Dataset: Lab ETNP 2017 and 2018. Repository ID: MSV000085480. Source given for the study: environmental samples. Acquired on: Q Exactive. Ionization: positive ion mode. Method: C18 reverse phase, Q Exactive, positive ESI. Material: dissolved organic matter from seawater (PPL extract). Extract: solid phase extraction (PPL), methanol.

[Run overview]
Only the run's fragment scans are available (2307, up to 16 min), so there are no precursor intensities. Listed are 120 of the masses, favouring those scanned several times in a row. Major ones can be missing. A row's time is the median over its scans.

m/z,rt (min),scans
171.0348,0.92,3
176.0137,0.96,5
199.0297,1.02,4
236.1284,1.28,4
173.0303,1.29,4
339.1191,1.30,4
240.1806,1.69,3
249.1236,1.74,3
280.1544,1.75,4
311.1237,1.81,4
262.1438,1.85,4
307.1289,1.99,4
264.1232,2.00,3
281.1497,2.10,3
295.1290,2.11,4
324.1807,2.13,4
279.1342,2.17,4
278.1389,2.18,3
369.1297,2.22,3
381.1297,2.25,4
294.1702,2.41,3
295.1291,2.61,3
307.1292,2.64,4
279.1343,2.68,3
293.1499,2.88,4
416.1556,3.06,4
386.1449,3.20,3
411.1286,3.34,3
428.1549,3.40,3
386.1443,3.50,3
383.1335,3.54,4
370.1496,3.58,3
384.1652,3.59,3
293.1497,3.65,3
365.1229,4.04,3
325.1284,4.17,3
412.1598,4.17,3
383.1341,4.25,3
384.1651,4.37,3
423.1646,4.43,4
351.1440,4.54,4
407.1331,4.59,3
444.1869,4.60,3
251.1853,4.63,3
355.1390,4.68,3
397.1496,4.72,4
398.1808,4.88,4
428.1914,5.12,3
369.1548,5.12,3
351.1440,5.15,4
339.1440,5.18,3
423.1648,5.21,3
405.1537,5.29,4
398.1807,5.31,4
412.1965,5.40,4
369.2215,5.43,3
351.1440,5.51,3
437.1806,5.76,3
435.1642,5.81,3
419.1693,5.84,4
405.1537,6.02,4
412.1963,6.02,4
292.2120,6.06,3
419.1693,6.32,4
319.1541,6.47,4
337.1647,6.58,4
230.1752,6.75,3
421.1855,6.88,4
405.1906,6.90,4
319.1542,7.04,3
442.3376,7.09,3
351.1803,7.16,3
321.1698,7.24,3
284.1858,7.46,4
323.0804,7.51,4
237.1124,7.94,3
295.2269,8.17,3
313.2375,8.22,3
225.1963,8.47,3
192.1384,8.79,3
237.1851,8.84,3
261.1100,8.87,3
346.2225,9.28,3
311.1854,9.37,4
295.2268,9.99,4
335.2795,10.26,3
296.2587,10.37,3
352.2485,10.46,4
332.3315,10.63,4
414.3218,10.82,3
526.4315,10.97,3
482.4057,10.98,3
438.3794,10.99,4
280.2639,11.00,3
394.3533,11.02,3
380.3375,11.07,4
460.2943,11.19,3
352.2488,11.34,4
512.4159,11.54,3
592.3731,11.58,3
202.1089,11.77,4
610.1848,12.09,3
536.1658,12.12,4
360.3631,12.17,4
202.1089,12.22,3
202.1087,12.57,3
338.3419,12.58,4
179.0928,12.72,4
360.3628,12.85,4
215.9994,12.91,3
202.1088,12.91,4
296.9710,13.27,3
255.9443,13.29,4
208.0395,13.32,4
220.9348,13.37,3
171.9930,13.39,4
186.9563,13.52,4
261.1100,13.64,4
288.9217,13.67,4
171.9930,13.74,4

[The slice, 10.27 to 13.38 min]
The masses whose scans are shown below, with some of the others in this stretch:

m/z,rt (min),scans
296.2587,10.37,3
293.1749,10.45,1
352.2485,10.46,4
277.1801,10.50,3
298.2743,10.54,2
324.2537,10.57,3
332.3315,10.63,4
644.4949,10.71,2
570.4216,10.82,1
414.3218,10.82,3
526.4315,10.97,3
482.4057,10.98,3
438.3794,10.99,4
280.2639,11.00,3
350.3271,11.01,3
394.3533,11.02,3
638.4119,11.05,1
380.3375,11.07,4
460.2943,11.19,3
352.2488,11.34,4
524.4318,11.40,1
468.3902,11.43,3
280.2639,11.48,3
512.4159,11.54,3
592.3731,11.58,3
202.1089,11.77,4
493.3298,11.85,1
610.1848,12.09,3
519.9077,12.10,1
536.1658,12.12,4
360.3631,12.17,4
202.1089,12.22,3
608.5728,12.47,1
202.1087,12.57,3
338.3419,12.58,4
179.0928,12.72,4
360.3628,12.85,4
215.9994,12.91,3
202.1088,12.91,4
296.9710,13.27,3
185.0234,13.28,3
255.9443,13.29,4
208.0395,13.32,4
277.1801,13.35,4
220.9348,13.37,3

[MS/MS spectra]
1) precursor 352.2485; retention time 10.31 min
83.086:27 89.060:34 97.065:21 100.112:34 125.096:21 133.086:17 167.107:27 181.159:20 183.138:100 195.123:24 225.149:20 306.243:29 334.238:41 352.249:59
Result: The ion is C20H34NO4+. Estimated probability 1.00.
Fragment ions: 83.086 C6H11+ | 97.065 C6H9O+ | 100.112 C6H14N+ | 125.096 C8H13O+ | 167.107 C10H15O2+ | 181.159 C12H21O+ | 183.138 C11H19O2+ | 225.149 C13H21O3+ | 306.243 C19H32NO2+ (CH2O2 lost) | 334.238 C20H32NO3+ (H2O lost) | 352.249 C20H34NO4+ (precursor)

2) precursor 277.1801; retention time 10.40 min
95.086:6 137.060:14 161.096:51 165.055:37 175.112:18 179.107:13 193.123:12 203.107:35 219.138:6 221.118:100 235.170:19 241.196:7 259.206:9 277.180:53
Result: The ion is C17H25O3+. Estimated probability 1.00.
Structure candidates for C17H24O3 [M+H]+, most likely first: 10% CC(C)(C)C1=CC(=CC(=O)CO)C=C(C(C)(C)C)C1=O | 90% none of these
Fragment ions: 95.086 C7H11+ | 137.060 C8H9O2+ | 161.096 C11H13O+ | 165.055 C9H9O3+ | 175.112 C12H15O+ | 179.107 C11H15O2+ (C6H10O lost) | 193.123 C12H17O2+ (C5H8O lost) | 203.107 C13H15O2+ (C4H10O lost) | 219.138 C14H19O2+ (C3H6O lost) | 221.118 C13H17O3+ (C4H8 lost) | 235.170 C15H23O2+ (C2H2O lost) | 277.180 C17H25O3+ (precursor)

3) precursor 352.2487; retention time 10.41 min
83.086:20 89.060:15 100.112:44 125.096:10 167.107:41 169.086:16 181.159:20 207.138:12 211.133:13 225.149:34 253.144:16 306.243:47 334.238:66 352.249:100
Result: The ion is C20H34NO4+. Estimated probability 1.00.
Fragment ions: 83.086 C6H11+ | 100.112 C6H14N+ | 125.096 C8H13O+ | 167.107 C10H15O2+ | 169.086 C9H13O3+ | 181.159 C12H21O+ | 207.138 C13H19O2+ | 211.133 C12H19O3+ | 225.149 C13H21O3+ | 253.144 C14H21O4+ (C6H13N lost) | 306.243 C19H32NO2+ (CH2O2 lost) | 334.238 C20H32NO3+ (H2O lost) | 352.249 C20H34NO4+ (precursor)

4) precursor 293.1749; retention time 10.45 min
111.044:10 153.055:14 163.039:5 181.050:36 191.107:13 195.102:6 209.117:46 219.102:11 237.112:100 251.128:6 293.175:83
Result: The ion is C17H25O4+. Estimated probability 0.99.
Fragment ions: 111.044 C6H7O2+ | 153.055 C8H9O3+ | 163.039 C9H7O3+ | 181.050 C9H9O4+ | 191.107 C12H15O2+ | 195.102 C11H15O3+ (C6H10O lost) | 209.117 C12H17O3+ (C5H8O lost) | 219.102 C13H15O3+ (C4H10O lost) | 237.112 C13H17O4+ (C4H8 lost) | 251.128 C14H19O4+ (C3H6 lost) | 293.175 C17H25O4+ (precursor)

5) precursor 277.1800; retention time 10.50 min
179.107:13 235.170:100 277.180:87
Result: C17H25O3+; most likely C17H24O3 as [M+H]+. No structure assigned. Estimated probability 0.74.
Structure candidates for C17H24O3 [M+H]+, most likely first: 9% (3,6-ditert-butyl-2-formylphenyl) acetate, CC(=O)Oc1c(C(C)(C)C)ccc(C(C)(C)C)c1C=O | 4% (2,6-ditert-butyl-4-formylphenyl) acetate, CC(=O)Oc1c(C(C)(C)C)cc(C=O)cc1C(C)(C)C | 3% CC(=O)OC=C1C=C(C(C)(C)C)C(=O)C(C(C)(C)C)=C1 | 84% none of these
Fragment ions: 179.107 C11H15O2+ (C6H10O lost) | 235.170 C15H23O2+ (C2H2O lost) | 277.180 C17H25O3+ (precursor)

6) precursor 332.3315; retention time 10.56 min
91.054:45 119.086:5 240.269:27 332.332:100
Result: Benzyl-dimethyl-tetradecylammonium, CCCCCCCCCCCCCC[N+](C)(C)Cc1ccccc1 or a close isomer (C23H42N, [M]+). Estimated probability 0.99. Likely class: Benzene and substituted derivatives.
Fragment ions: 91.054 C7H7+ | 119.086 C9H11+ | 240.269 C16H34N+ (C7H8 lost) | 332.332 C23H42N+ (precursor)

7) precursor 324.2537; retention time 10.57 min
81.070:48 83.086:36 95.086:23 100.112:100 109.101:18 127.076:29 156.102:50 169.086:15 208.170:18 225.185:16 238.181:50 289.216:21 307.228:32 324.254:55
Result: Best ion formula, uncertain: C19H34NO3+. This ion alone may not settle the call. Estimated probability 0.88.
Fragment ions: 81.070 C6H9+ | 83.086 C6H11+ | 95.086 C7H11+ | 100.112 C6H14N+ | 109.101 C8H13+ | 127.076 C7H11O2+ | 156.102 C8H14NO2+ | 169.086 C9H13O3+ | 208.170 C13H22NO+ | 225.185 C14H25O2+ (C5H9NO lost) | 238.181 C14H24NO2+ (C5H10O lost) | 289.216 C19H29O2+ (H2O + NH3 lost) | 307.228 C19H31O3+ (NH3 lost) | 324.254 C19H34NO3+ (precursor)

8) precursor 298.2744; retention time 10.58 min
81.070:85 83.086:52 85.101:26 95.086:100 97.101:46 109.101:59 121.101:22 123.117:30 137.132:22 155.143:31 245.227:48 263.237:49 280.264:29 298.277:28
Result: The ion is C18H36NO2+. Estimated probability 1.00. Likely class: Fatty Acyls.
Fragment ions: 81.070 C6H9+ | 83.086 C6H11+ | 85.101 C6H13+ | 95.086 C7H11+ | 97.101 C7H13+ | 109.101 C8H13+ | 121.101 C9H13+ | 123.117 C9H15+ | 137.132 C10H17+ | 155.143 C10H19O+ | 245.227 C18H29+ (2 H2O + NH3 lost) | 263.237 C18H31O+ (H2O + NH3 lost) | 280.264 C18H34NO+ (H2O lost) | 298.277 C18H36NO2+ (precursor)

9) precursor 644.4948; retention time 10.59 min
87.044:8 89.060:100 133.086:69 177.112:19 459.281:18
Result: Level 3: related to the [M+NH4]+ ion of Polidocanol, CCCCCCCCCCCCOCCOCCOCCOCCOCCOCCOCCOCCOCCO, with +C2H4O (+44.0262 Da). So [M+NH4]+ of C32H66O11. The link is tentative.
Fragment ions: 87.044 C4H7O2+ | 89.060 C4H9O2+ | 133.086 C6H13O3+ | 177.112 C8H17O4+ | 459.281 C20H43O11+

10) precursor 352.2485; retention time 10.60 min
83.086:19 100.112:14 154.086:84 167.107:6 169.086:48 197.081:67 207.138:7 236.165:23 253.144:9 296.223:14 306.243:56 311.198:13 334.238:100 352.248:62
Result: The ion is C20H34NO4+. Estimated probability 1.00.
Fragment ions: 83.086 C6H11+ | 100.112 C6H14N+ | 154.086 C8H12NO2+ | 167.107 C10H15O2+ | 169.086 C9H13O3+ | 197.081 C10H13O4+ | 207.138 C13H19O2+ | 236.165 C14H22NO2+ | 253.144 C14H21O4+ (C6H13N lost) | 296.223 C17H30NO3+ (C3H4O lost) | 306.243 C19H32NO2+ (CH2O2 lost) | 334.238 C20H32NO3+ (H2O lost) | 352.248 C20H34NO4+ (precursor)

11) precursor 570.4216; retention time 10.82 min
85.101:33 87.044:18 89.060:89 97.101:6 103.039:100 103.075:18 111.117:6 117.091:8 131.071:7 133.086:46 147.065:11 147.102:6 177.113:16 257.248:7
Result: Tentatively CCCCCCCCCCCCOCCOCCOCCOCCOCCOCCOCCOCC(=O)O or a related isomer (C28H56O10, [M+NH4]+). Estimated probability 0.54. Likely class: Carboxylic acids and derivatives.
Fragment ions: 85.101 C6H13+ | 87.044 C4H7O2+ | 89.060 C4H9O2+ | 97.101 C7H13+ | 103.039 C4H7O3+ | 103.075 C5H11O2+ | 111.117 C8H15+ | 117.091 C6H13O2+ | 131.071 C6H11O3+ | 133.086 C6H13O3+ | 147.065 C6H11O4+ | 147.102 C7H15O3+ | 177.113 C8H17O4+ | 257.248 C16H33O2+

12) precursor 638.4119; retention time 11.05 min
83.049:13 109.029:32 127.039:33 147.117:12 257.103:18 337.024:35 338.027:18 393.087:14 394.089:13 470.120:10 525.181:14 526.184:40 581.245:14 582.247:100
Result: C31H60NO12+; most likely C31H56O12 as [M+NH4]+. No structure assigned.

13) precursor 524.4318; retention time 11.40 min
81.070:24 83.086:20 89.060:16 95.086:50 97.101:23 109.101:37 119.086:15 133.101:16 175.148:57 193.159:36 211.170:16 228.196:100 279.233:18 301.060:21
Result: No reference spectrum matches. Formula: undetermined. Small ions: 133.101 C10H13+, 119.086 C9H11+, 109.101 C8H13+, 97.101 C7H13+, 95.086 C7H11+, 89.060 C4H9O2+, 83.086 C6H11+, 81.070 C6H9+. Possible markers: 89.060 (polyethylene glycol unit).

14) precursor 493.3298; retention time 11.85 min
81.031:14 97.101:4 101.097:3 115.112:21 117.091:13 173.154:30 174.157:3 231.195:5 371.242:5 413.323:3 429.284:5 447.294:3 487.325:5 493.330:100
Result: Best ion formula, uncertain: C27H50KO5+. This ion alone may not settle the call. Estimated probability 0.63.
Fragment ions: 97.101 C7H13+ | 101.097 C6H13O+ | 115.112 C7H15O+ | 117.091 C6H13O2+ | 173.154 C10H21O2+ | 231.195 C13H27O3+ | 493.330 C27H50KO5+ (precursor)

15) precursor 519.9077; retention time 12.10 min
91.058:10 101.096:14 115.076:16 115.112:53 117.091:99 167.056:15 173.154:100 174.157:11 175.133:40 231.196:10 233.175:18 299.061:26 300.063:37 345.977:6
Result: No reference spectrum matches. Formula: undetermined. Small ions: 173.154 C10H21O2+, 167.056 C6H7N4O2+, 117.091 C6H13O2+, 115.112 C7H15O+, 115.076 C6H11O2+, 101.096 C6H13O+.

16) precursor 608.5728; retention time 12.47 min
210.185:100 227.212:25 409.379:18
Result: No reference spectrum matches. Ranked ion formulas (unconfirmed): C37H74N3O3+ 0.84. Top candidate: [M+H]+ of C37H73N3O3. Under C37H74N3O3+: assigned ions: 409.379 C25H49N2O2+, 227.212 C13H27N2O+, 210.185 C13H24NO+.

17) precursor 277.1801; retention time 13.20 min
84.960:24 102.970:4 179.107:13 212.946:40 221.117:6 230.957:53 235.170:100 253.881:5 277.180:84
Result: The ion is C17H25O3+. A better scan would help confirm this.

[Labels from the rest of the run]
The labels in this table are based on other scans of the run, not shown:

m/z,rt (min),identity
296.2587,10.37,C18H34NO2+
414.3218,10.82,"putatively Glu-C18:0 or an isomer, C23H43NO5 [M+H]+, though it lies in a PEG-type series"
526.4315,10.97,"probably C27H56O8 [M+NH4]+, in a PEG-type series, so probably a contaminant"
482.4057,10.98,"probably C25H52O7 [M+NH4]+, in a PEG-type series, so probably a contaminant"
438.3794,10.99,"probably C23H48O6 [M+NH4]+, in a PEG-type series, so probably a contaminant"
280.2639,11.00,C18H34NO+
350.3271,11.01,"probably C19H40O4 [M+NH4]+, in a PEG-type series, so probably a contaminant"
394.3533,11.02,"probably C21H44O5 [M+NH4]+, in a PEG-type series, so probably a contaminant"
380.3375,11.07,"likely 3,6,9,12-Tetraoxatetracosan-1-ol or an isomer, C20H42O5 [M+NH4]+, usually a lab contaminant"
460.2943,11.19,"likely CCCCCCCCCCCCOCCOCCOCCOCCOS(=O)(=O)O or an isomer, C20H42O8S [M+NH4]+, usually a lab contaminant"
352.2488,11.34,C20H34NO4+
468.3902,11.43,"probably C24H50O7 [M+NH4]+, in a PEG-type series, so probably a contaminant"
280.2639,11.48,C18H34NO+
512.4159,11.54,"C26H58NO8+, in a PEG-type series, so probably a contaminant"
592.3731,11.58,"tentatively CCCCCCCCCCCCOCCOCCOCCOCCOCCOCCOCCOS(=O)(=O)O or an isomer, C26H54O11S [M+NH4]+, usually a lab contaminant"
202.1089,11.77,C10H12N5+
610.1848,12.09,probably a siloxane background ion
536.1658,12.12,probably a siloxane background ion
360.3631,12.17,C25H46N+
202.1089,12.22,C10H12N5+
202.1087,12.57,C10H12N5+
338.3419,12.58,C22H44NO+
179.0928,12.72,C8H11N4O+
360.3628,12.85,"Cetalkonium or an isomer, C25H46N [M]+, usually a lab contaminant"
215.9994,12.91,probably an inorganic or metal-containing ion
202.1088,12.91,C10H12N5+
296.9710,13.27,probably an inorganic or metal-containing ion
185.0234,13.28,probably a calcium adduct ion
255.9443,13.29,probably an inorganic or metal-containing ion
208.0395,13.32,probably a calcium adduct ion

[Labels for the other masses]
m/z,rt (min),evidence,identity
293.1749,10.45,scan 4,C17H25O4+
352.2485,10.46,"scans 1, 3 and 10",C20H34NO4+
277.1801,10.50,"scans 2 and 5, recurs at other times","probably C17H24O3 [M+H]+ (perhaps background, or a peak's tail)"
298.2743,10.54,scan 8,C18H36NO2+
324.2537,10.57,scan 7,tentatively C19H34NO3+
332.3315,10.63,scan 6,"Benzyl-dimethyl-tetradecylammonium or an isomer, C23H42N [M]+, usually a lab contaminant"
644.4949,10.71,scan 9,"probably C32H66O11 [M+NH4]+, in a PEG-type series, so probably a contaminant"
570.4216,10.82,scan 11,"tentatively CCCCCCCCCCCCOCCOCCOCCOCCOCCOCCOCCOCC(=O)O or an isomer, C28H56O10 [M+NH4]+, usually a lab contaminant"
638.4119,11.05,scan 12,probably C31H56O12 [M+NH4]+
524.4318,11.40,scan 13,unassigned
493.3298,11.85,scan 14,tentatively C27H50KO5+
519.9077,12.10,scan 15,unassigned
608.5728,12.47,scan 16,unassigned
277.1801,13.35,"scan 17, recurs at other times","probably C17H25O3+ (perhaps background, or a peak's tail)"
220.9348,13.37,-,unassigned